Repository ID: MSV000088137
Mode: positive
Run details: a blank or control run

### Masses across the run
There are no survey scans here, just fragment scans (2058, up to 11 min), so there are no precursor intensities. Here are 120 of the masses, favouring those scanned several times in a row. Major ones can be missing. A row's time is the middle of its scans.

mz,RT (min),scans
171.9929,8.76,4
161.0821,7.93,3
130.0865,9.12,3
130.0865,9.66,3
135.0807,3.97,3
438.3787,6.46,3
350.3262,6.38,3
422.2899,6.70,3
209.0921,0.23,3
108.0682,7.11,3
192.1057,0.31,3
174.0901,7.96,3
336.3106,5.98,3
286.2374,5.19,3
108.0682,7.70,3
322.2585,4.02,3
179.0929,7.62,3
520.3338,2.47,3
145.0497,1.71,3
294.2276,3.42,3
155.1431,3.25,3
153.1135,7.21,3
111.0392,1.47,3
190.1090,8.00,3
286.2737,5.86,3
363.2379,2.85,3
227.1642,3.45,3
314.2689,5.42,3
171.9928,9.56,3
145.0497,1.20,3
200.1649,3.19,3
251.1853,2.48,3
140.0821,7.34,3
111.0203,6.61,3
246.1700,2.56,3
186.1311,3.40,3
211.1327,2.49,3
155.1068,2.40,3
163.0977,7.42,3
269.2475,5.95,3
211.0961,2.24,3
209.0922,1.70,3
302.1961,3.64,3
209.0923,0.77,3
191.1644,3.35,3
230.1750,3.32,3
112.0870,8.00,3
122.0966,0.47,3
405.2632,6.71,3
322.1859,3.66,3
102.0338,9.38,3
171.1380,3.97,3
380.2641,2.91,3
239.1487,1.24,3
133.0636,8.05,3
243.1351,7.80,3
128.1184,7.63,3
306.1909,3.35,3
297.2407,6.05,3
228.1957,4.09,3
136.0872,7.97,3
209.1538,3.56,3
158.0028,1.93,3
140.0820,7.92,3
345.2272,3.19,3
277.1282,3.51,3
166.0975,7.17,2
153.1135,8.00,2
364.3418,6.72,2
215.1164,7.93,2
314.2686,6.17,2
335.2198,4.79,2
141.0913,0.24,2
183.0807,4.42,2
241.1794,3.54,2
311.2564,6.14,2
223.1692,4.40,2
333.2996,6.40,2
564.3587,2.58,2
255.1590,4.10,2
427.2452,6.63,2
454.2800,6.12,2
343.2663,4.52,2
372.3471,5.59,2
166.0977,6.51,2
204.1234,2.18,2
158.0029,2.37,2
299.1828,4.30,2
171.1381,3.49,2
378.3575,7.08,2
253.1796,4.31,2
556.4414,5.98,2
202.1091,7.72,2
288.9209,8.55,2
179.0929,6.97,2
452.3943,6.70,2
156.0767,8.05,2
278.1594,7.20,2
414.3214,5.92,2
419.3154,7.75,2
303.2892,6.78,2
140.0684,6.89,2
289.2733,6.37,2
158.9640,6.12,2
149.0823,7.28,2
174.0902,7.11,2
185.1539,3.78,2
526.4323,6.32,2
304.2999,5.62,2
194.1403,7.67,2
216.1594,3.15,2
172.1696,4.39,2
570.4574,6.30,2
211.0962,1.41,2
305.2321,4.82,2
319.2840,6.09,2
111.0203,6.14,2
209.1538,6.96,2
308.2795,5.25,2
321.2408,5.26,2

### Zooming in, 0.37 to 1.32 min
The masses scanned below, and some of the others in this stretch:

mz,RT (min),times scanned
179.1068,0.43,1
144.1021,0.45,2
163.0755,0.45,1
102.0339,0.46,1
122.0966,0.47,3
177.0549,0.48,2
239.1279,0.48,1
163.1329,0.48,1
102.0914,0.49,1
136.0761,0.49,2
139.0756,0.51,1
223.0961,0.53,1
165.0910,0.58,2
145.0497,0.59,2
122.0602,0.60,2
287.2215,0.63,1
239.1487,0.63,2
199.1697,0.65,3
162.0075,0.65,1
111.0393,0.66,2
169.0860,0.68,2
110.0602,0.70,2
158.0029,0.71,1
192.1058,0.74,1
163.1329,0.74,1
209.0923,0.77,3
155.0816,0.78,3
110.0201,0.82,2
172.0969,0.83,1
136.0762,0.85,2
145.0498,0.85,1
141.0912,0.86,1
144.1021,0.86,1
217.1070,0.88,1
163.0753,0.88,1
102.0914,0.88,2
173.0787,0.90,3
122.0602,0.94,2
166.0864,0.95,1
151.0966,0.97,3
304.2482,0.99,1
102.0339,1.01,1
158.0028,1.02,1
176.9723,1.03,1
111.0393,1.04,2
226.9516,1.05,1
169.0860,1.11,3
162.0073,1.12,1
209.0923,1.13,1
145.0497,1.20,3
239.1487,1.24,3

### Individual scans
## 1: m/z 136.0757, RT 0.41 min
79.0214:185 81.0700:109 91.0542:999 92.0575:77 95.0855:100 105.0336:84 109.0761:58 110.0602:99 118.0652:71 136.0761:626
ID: The ion is C8H10NO+. (p = 1.00).
Peak assignments: m/z 136.0761 C8H10NO+ (precursor) | m/z 118.0652 C8H8N+ (H2O lost) | m/z 110.0602 C6H8NO+ (C2H2 lost) | m/z 105.0336 C7H5O+ (CH5N lost) | m/z 91.0542 C7H7+ (CH3NO lost) | m/z 81.0700 C6H9+ (C2HNO lost)

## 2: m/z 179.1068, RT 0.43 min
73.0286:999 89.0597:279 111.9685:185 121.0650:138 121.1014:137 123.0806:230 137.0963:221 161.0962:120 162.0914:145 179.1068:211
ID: Ion C11H15O2+, likely [M+H]+ of C11H14O2; structure open. (p = 0.80).
Ranked candidates for C11H14O2 [M+H]+: 1-phenylethyl propionate, CCC(=O)OC(C)c1ccccc1: 0.24 | 2-(1-Phenylethyl)-1,3-dioxolane, CC(c1ccccc1)C1OCCO1: 0.07 | 4,7a-dimethyl-2,3,6,7-tetrahydroindene-1,5-dione, CC1=C2CCC(=O)C2(C)CCC1=O: 0.04 | not listed: 0.65
Peak assignments: m/z 179.1068 C11H15O2+ (precursor) | m/z 161.0962 C11H13O+ (H2O lost) | m/z 137.0963 C9H13O+ (C2H2O lost) | m/z 121.1014 C9H13+ (C2H2O2 lost) | m/z 121.0650 C8H9O+ (C3H6O lost) | m/z 73.0286 C3H5O2+

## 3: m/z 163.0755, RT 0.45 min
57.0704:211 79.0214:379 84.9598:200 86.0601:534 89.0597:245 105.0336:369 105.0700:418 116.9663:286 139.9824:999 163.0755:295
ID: Tentative composition C10H11O2+.

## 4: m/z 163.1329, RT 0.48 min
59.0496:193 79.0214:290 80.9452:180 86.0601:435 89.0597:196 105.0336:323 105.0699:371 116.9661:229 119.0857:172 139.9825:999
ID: Ion C8H19O3+, likely [M+H]+ of C8H18O3; structure open. Some main peaks are unassigned, so the spectrum may be mixed.

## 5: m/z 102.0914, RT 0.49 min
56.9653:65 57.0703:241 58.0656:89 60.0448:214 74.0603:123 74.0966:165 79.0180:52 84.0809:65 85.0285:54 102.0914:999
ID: The ion is C5H12NO+. (p = 1.00).
Peak assignments: m/z 102.0914 C5H12NO+ (precursor) | m/z 84.0809 C5H10N+ (H2O lost) | m/z 74.0966 C4H12N+ (CO lost) | m/z 74.0603 C3H8NO+ (C2H4 lost) | m/z 60.0448 C2H6NO+ (C3H6 lost) | m/z 58.0656 C3H8N+ (C2H4O lost) | m/z 57.0703 C4H9+ (CH3NO lost)

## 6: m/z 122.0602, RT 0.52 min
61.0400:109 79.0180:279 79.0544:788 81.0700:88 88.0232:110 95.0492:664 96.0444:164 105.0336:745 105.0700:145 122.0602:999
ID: Ion C7H8NO+, likely [M+H]+ of C7H7NO; structure open. (p = 0.96). Likely class: Benzene and substituted derivatives.
Ranked candidates for C7H7NO [M+H]+: Benzamide, NC(=O)c1ccccc1: 0.37 | not listed: 0.63
Peak assignments: m/z 122.0602 C7H8NO+ (precursor) | m/z 105.0336 C7H5O+ (NH3 lost) | m/z 96.0444 C5H6NO+ (C2H2 lost) | m/z 95.0492 C6H7O+ (HCN lost) | m/z 79.0544 C6H7+ (HNCO lost) | m/z 79.0180 C5H3O+ (C2H5N lost)

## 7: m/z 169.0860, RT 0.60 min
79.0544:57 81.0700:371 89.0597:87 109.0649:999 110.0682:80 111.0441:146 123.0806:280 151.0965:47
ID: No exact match. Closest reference: 4-hydroxy-3-methylbenzoic acid, Cc1cc(C(=O)O)ccc1O ([M+H]+ 153.0546), shifted by +16.0313 (+CH4). (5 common, 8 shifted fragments) Ion C9H13O3+, neutral C9H12O3. The formula is firmer than the structure.
Peak assignments: m/z 111.0441 C6H7O2+ (C3H6O lost) | m/z 109.0649 C7H9O+ (C2H4O2 lost) | m/z 81.0700 C6H9+ (C3H4O3 lost) | m/z 79.0544 C6H7+ (C3H6O3 lost)

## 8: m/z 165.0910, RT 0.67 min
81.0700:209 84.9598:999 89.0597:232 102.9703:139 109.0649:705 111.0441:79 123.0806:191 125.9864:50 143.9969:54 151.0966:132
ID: The ion is C10H13O2+. (p = 0.99).
Ranked candidates for C10H12O2 [M+H]+: Benzyl propionate, CCC(=O)OCc1ccccc1: 0.04 | 4-(4-Hydroxyphenyl)butan-2-one, CC(=O)CCc1ccc(O)cc1: 0.03 | 1-phenylethyl acetate, CC(=O)OC(C)c1ccccc1: 0.03 | not listed: 0.90
Peak assignments: m/z 111.0441 C6H7O2+ (C4H6 lost) | m/z 109.0649 C7H9O+ (C3H4O lost) | m/z 81.0700 C6H9+ (C4H4O2 lost)

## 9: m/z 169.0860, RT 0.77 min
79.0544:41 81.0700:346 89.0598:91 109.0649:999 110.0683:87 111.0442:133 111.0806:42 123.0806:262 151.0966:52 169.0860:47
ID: The ion is C9H13O3+. (p = 1.00).
Peak assignments: m/z 169.0860 C9H13O3+ (precursor) | m/z 111.0806 C7H11O+ (C2H2O2 lost) | m/z 111.0442 C6H7O2+ (C3H6O lost) | m/z 109.0649 C7H9O+ (C2H4O2 lost) | m/z 89.0598 C4H9O2+ (C5H4O lost) | m/z 81.0700 C6H9+ (C3H4O3 lost) | m/z 79.0544 C6H7+ (C3H6O3 lost)

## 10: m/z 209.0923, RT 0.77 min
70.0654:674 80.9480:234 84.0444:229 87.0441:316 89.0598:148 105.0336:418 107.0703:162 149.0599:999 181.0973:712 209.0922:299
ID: Tentative composition C10H13N2O3+. (p = 0.83).
Peak assignments: m/z 209.0922 C10H13N2O3+ (precursor) | m/z 181.0973 C9H13N2O2+ (CO lost) | m/z 149.0599 C9H9O2+ (CH4N2O lost) | m/z 105.0336 C7H5O+ | m/z 89.0598 C4H9O2+ | m/z 87.0441 C4H7O2+ | m/z 84.0444 C4H6NO+ | m/z 70.0654 C4H8N+

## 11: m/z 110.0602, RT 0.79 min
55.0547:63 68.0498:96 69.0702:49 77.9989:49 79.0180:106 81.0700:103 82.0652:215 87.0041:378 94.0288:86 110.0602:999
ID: Ion C6H8NO+, likely [M+H]+ of C6H7NO; structure open.

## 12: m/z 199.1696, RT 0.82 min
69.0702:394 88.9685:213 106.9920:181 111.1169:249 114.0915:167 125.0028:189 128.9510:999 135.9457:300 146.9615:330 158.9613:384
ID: Ion C12H23O2+, likely [M+H]+ of C12H22O2; structure open. Some main peaks are unassigned, so the spectrum may be mixed.

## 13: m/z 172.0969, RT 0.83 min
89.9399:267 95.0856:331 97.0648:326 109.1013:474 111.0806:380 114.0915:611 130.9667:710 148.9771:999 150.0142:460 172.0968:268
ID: Tentative composition C8H14NO3+.

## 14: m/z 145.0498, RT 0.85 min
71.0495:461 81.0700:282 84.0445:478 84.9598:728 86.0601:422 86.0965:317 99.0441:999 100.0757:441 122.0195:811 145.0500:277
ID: Precursor loses CH2O2 to 99.0441, C2H2O3 to 71.0495. Fragments with one fitting formula: 99.0441 C5H7O2+, 84.0445 C4H6NO+, 71.0495 C4H7O+. Commonly read as 84.0445 (glutamate or glutamine fragment), though other structures fit. No confident formula. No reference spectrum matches.

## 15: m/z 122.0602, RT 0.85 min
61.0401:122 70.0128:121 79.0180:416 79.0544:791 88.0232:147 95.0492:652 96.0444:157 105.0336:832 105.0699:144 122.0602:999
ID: Likely Benzamide, NC(=O)c1ccccc1 (C7H7NO, [M+H]+). (p = 0.76). Likely class: Benzene and substituted derivatives.
Ranked candidates for C7H7NO [M+H]+: Benzamide, NC(=O)c1ccccc1: 0.76 | not listed: 0.24
Peak assignments: m/z 122.0602 C7H8NO+ (precursor) | m/z 105.0336 C7H5O+ benzoyl | m/z 96.0444 C5H6NO+ (C2H2 lost) | m/z 95.0492 C6H7O+ (HCN lost) | m/z 79.0544 C6H7+ (HNCO lost) | m/z 79.0180 C5H3O+ (C2H5N lost)

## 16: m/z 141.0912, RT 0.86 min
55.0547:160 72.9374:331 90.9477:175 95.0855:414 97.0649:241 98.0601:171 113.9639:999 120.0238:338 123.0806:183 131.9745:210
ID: Precursor loses CH2O2 to 95.0855. Fragments with one fitting formula: 98.0601 C5H8NO+, 97.0649 C6H9O+, 95.0855 C7H11+, 55.0547 C4H7+. No confident formula. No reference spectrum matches.

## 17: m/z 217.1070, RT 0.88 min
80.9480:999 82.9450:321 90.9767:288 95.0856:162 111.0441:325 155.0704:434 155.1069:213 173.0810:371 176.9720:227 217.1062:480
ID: The ion is C10H17O5+. This ion alone may not settle the call. (p = 0.95).
Peak assignments: m/z 217.1062 C10H17O5+ (precursor) | m/z 173.0810 C8H13O4+ (C2H4O lost) | m/z 155.1069 C9H15O2+ (CH2O3 lost) | m/z 155.0704 C8H11O3+ (C2H6O2 lost) | m/z 111.0441 C6H7O2+ | m/z 95.0856 C7H11+

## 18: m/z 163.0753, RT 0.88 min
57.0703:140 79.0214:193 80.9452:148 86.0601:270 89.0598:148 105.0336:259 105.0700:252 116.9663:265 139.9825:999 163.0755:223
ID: Tentative composition C10H11O2+. Some main peaks are unassigned, so the spectrum may be mixed.

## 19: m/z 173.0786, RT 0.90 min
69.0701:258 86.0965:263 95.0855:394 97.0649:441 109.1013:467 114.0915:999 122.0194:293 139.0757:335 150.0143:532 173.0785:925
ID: No confident formula. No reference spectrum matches.

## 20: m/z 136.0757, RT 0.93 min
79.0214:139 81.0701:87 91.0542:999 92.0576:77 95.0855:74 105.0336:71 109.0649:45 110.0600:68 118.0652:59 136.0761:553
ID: The ion is C8H10NO+. (p = 1.00).
Peak assignments: m/z 136.0761 C8H10NO+ (precursor) | m/z 118.0652 C8H8N+ (H2O lost) | m/z 110.0600 C6H8NO+ (C2H2 lost) | m/z 109.0649 C7H9O+ (HCN lost) | m/z 105.0336 C7H5O+ (CH5N lost) | m/z 91.0542 C7H7+ (CH3NO lost) | m/z 81.0701 C6H9+ (C2HNO lost)

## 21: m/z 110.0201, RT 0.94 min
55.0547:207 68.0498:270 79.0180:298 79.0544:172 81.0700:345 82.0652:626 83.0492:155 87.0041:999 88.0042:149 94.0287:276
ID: Likely inorganic or metal-containing ion. This scan alone may not settle the call. (p = 0.89)

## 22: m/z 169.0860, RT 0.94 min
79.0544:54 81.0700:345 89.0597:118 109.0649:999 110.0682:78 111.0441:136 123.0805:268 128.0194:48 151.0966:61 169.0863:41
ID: The ion is C9H13O3+. (p = 1.00).
Peak assignments: m/z 169.0863 C9H13O3+ (precursor) | m/z 111.0441 C6H7O2+ (C3H6O lost) | m/z 109.0649 C7H9O+ (C2H4O2 lost) | m/z 89.0597 C4H9O2+ (C5H4O lost) | m/z 81.0700 C6H9+ (C3H4O3 lost) | m/z 79.0544 C6H7+ (C3H6O3 lost)

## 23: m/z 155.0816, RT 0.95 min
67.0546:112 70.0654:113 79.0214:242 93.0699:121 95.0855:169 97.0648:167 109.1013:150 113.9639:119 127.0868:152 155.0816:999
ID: Ion C7H11N2O2+, likely [M+H]+ of C7H10N2O2; structure open.

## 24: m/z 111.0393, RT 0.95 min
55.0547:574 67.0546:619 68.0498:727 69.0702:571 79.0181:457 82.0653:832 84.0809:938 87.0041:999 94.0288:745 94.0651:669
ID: No confident formula. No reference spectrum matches.

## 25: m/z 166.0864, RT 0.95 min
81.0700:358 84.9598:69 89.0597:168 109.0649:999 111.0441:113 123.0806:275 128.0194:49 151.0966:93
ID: Tentative composition C9H12NO2+. (p = 0.78).
Peak assignments: m/z 111.0441 C6H7O2+ (C3H5N lost) | m/z 109.0649 C7H9O+ (C2H3NO lost) | m/z 81.0700 C6H9+ (C3H3NO2 lost)

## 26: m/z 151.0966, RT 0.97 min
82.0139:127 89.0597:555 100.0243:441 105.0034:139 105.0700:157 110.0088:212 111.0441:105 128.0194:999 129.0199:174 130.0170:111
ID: The ion is C6H15O4+. Some main peaks are unassigned, so the spectrum may be mixed.

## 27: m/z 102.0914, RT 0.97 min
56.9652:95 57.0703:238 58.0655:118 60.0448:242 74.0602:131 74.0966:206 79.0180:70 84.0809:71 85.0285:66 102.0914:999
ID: The ion is C5H12NO+. (p = 1.00).
Peak assignments: m/z 102.0914 C5H12NO+ (precursor) | m/z 84.0809 C5H10N+ (H2O lost) | m/z 74.0966 C4H12N+ (CO lost) | m/z 74.0602 C3H8NO+ (C2H4 lost) | m/z 60.0448 C2H6NO+ (C3H6 lost) | m/z 58.0655 C3H8N+ (C2H4O lost) | m/z 57.0703 C4H9+ (CH3NO lost)

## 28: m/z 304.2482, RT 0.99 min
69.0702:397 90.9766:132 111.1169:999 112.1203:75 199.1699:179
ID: Likely 2,2,4-Trimethyl-1,3-pentadienol diisobutyrate, CC(C)C(=O)OCC(C)(C)C(OC(=O)C(C)C)C(C)C (C16H30O4, [M+NH4]+). (p = 0.85). Likely class: Carboxylic acids and derivatives.
Ranked candidates for C16H30O4 [M+NH4]+: 2,2,4-Trimethyl-1,3-pentadienol diisobutyrate, CC(C)C(=O)OCC(C)(C)C(OC(=O)C(C)C)C(C)C: 0.85 | (3-butanoyloxy-2,2,4-trimethylpentyl) butanoate, CCCC(=O)OCC(C)(C)C(OC(=O)CCC)C(C)C: 0.04 | not listed: 0.11
Peak assignments: m/z 199.1699 C12H23O2+ | m/z 111.1169 C8H15+ | m/z 69.0702 C5H9+

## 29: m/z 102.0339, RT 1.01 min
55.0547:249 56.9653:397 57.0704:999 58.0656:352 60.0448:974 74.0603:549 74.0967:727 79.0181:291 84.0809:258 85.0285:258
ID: No confident formula. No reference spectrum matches.

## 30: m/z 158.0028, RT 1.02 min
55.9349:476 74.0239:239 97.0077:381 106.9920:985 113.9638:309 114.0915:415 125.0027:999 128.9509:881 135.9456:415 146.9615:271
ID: Probably not a sample metabolite as such: iron adduct ion, FeC5H10O2+. This scan alone may not settle the call. (p = 0.95)

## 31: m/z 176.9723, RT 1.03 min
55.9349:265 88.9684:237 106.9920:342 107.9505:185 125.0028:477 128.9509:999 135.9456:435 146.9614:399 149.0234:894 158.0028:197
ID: Likely inorganic or metal-containing ion. (p = 0.80)

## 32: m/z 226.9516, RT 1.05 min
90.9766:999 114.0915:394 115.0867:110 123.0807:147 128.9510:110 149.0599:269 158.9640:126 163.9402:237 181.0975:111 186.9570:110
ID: Likely salt cluster ion. This scan alone may not settle the call. (p = 0.78)

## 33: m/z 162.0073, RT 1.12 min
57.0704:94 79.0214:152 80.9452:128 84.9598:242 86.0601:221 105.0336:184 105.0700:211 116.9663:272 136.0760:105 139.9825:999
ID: Likely inorganic or metal-containing ion. This scan alone may not settle the call. (p = 0.78)

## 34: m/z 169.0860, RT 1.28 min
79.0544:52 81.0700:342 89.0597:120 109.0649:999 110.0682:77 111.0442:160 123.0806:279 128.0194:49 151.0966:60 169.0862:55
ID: The ion is C9H13O3+. (p = 1.00).
Peak assignments: m/z 169.0862 C9H13O3+ (precursor) | m/z 111.0442 C6H7O2+ (C3H6O lost) | m/z 109.0649 C7H9O+ (C2H4O2 lost) | m/z 89.0597 C4H9O2+ (C5H4O lost) | m/z 81.0700 C6H9+ (C3H4O3 lost) | m/z 79.0544 C6H7+ (C3H6O3 lost)

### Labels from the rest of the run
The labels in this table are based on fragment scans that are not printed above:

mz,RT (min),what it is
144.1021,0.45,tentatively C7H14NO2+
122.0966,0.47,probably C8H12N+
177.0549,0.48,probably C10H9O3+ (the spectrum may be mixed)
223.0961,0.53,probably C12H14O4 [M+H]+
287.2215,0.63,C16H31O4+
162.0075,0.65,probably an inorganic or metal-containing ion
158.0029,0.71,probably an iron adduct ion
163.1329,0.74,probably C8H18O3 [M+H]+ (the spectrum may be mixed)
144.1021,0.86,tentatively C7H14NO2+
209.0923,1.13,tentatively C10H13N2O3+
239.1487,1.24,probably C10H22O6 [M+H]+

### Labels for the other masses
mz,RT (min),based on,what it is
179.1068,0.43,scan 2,probably C11H14O2 [M+H]+
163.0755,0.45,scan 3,tentatively C10H11O2+
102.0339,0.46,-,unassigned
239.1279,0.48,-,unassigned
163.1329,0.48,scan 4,probably C8H18O3 [M+H]+ (the spectrum may be mixed)
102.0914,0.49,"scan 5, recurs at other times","C5H12NO+ (perhaps background, or a peak's tail)"
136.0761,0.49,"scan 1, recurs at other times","C8H10NO+ (perhaps background, or a peak's tail)"
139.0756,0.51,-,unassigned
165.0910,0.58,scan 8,C10H13O2+
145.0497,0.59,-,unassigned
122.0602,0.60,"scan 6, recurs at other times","probably C7H7NO [M+H]+ (perhaps background, or a peak's tail)"
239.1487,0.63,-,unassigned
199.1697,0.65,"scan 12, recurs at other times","probably C12H22O2 [M+H]+ (the spectrum may be mixed) (perhaps background, or a peak's tail)"
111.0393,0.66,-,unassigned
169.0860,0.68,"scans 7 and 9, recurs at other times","probably C9H12O3 [M+H]+ (perhaps background, or a peak's tail)"
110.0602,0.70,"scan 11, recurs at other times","probably C6H7NO [M+H]+ (perhaps background, or a peak's tail)"
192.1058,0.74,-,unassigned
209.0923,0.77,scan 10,tentatively C10H13N2O3+
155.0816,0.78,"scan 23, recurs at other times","probably C7H10N2O2 [M+H]+ (perhaps background, or a peak's tail)"
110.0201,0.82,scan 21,probably an inorganic or metal-containing ion
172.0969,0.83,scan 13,tentatively C8H14NO3+
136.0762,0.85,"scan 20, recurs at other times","C8H10NO+ (perhaps background, or a peak's tail)"
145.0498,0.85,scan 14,unassigned
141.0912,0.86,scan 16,unassigned
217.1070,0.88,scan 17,probably C10H17O5+
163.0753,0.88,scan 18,tentatively C10H11O2+ (the spectrum may be mixed)
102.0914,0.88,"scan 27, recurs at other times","C5H12NO+ (perhaps background, or a peak's tail)"
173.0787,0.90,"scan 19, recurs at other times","unassigned (perhaps background, or a peak's tail)"
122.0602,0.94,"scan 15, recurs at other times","likely Benzamide, C7H7NO [M+H]+ (perhaps background, or a peak's tail)"
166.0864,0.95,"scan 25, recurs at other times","tentatively C9H12NO2+ (perhaps background, or a peak's tail)"
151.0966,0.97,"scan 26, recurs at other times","probably C6H15O4+ (the spectrum may be mixed) (perhaps background, or a peak's tail)"
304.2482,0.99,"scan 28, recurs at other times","likely 2,2,4-Trimethyl-1,3-pentadienol diisobutyrate, C16H30O4 [M+NH4]+, usually a lab contaminant (perhaps background, or a peak's tail)"
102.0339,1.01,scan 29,unassigned
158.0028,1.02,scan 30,probably an iron adduct ion
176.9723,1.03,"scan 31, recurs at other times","probably an inorganic or metal-containing ion (perhaps background, or a peak's tail)"
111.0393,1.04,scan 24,unassigned
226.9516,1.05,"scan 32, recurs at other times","probably a salt cluster ion (perhaps background, or a peak's tail)"
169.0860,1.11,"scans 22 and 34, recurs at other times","C9H13O3+ (perhaps background, or a peak's tail)"
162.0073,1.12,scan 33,probably an inorganic or metal-containing ion
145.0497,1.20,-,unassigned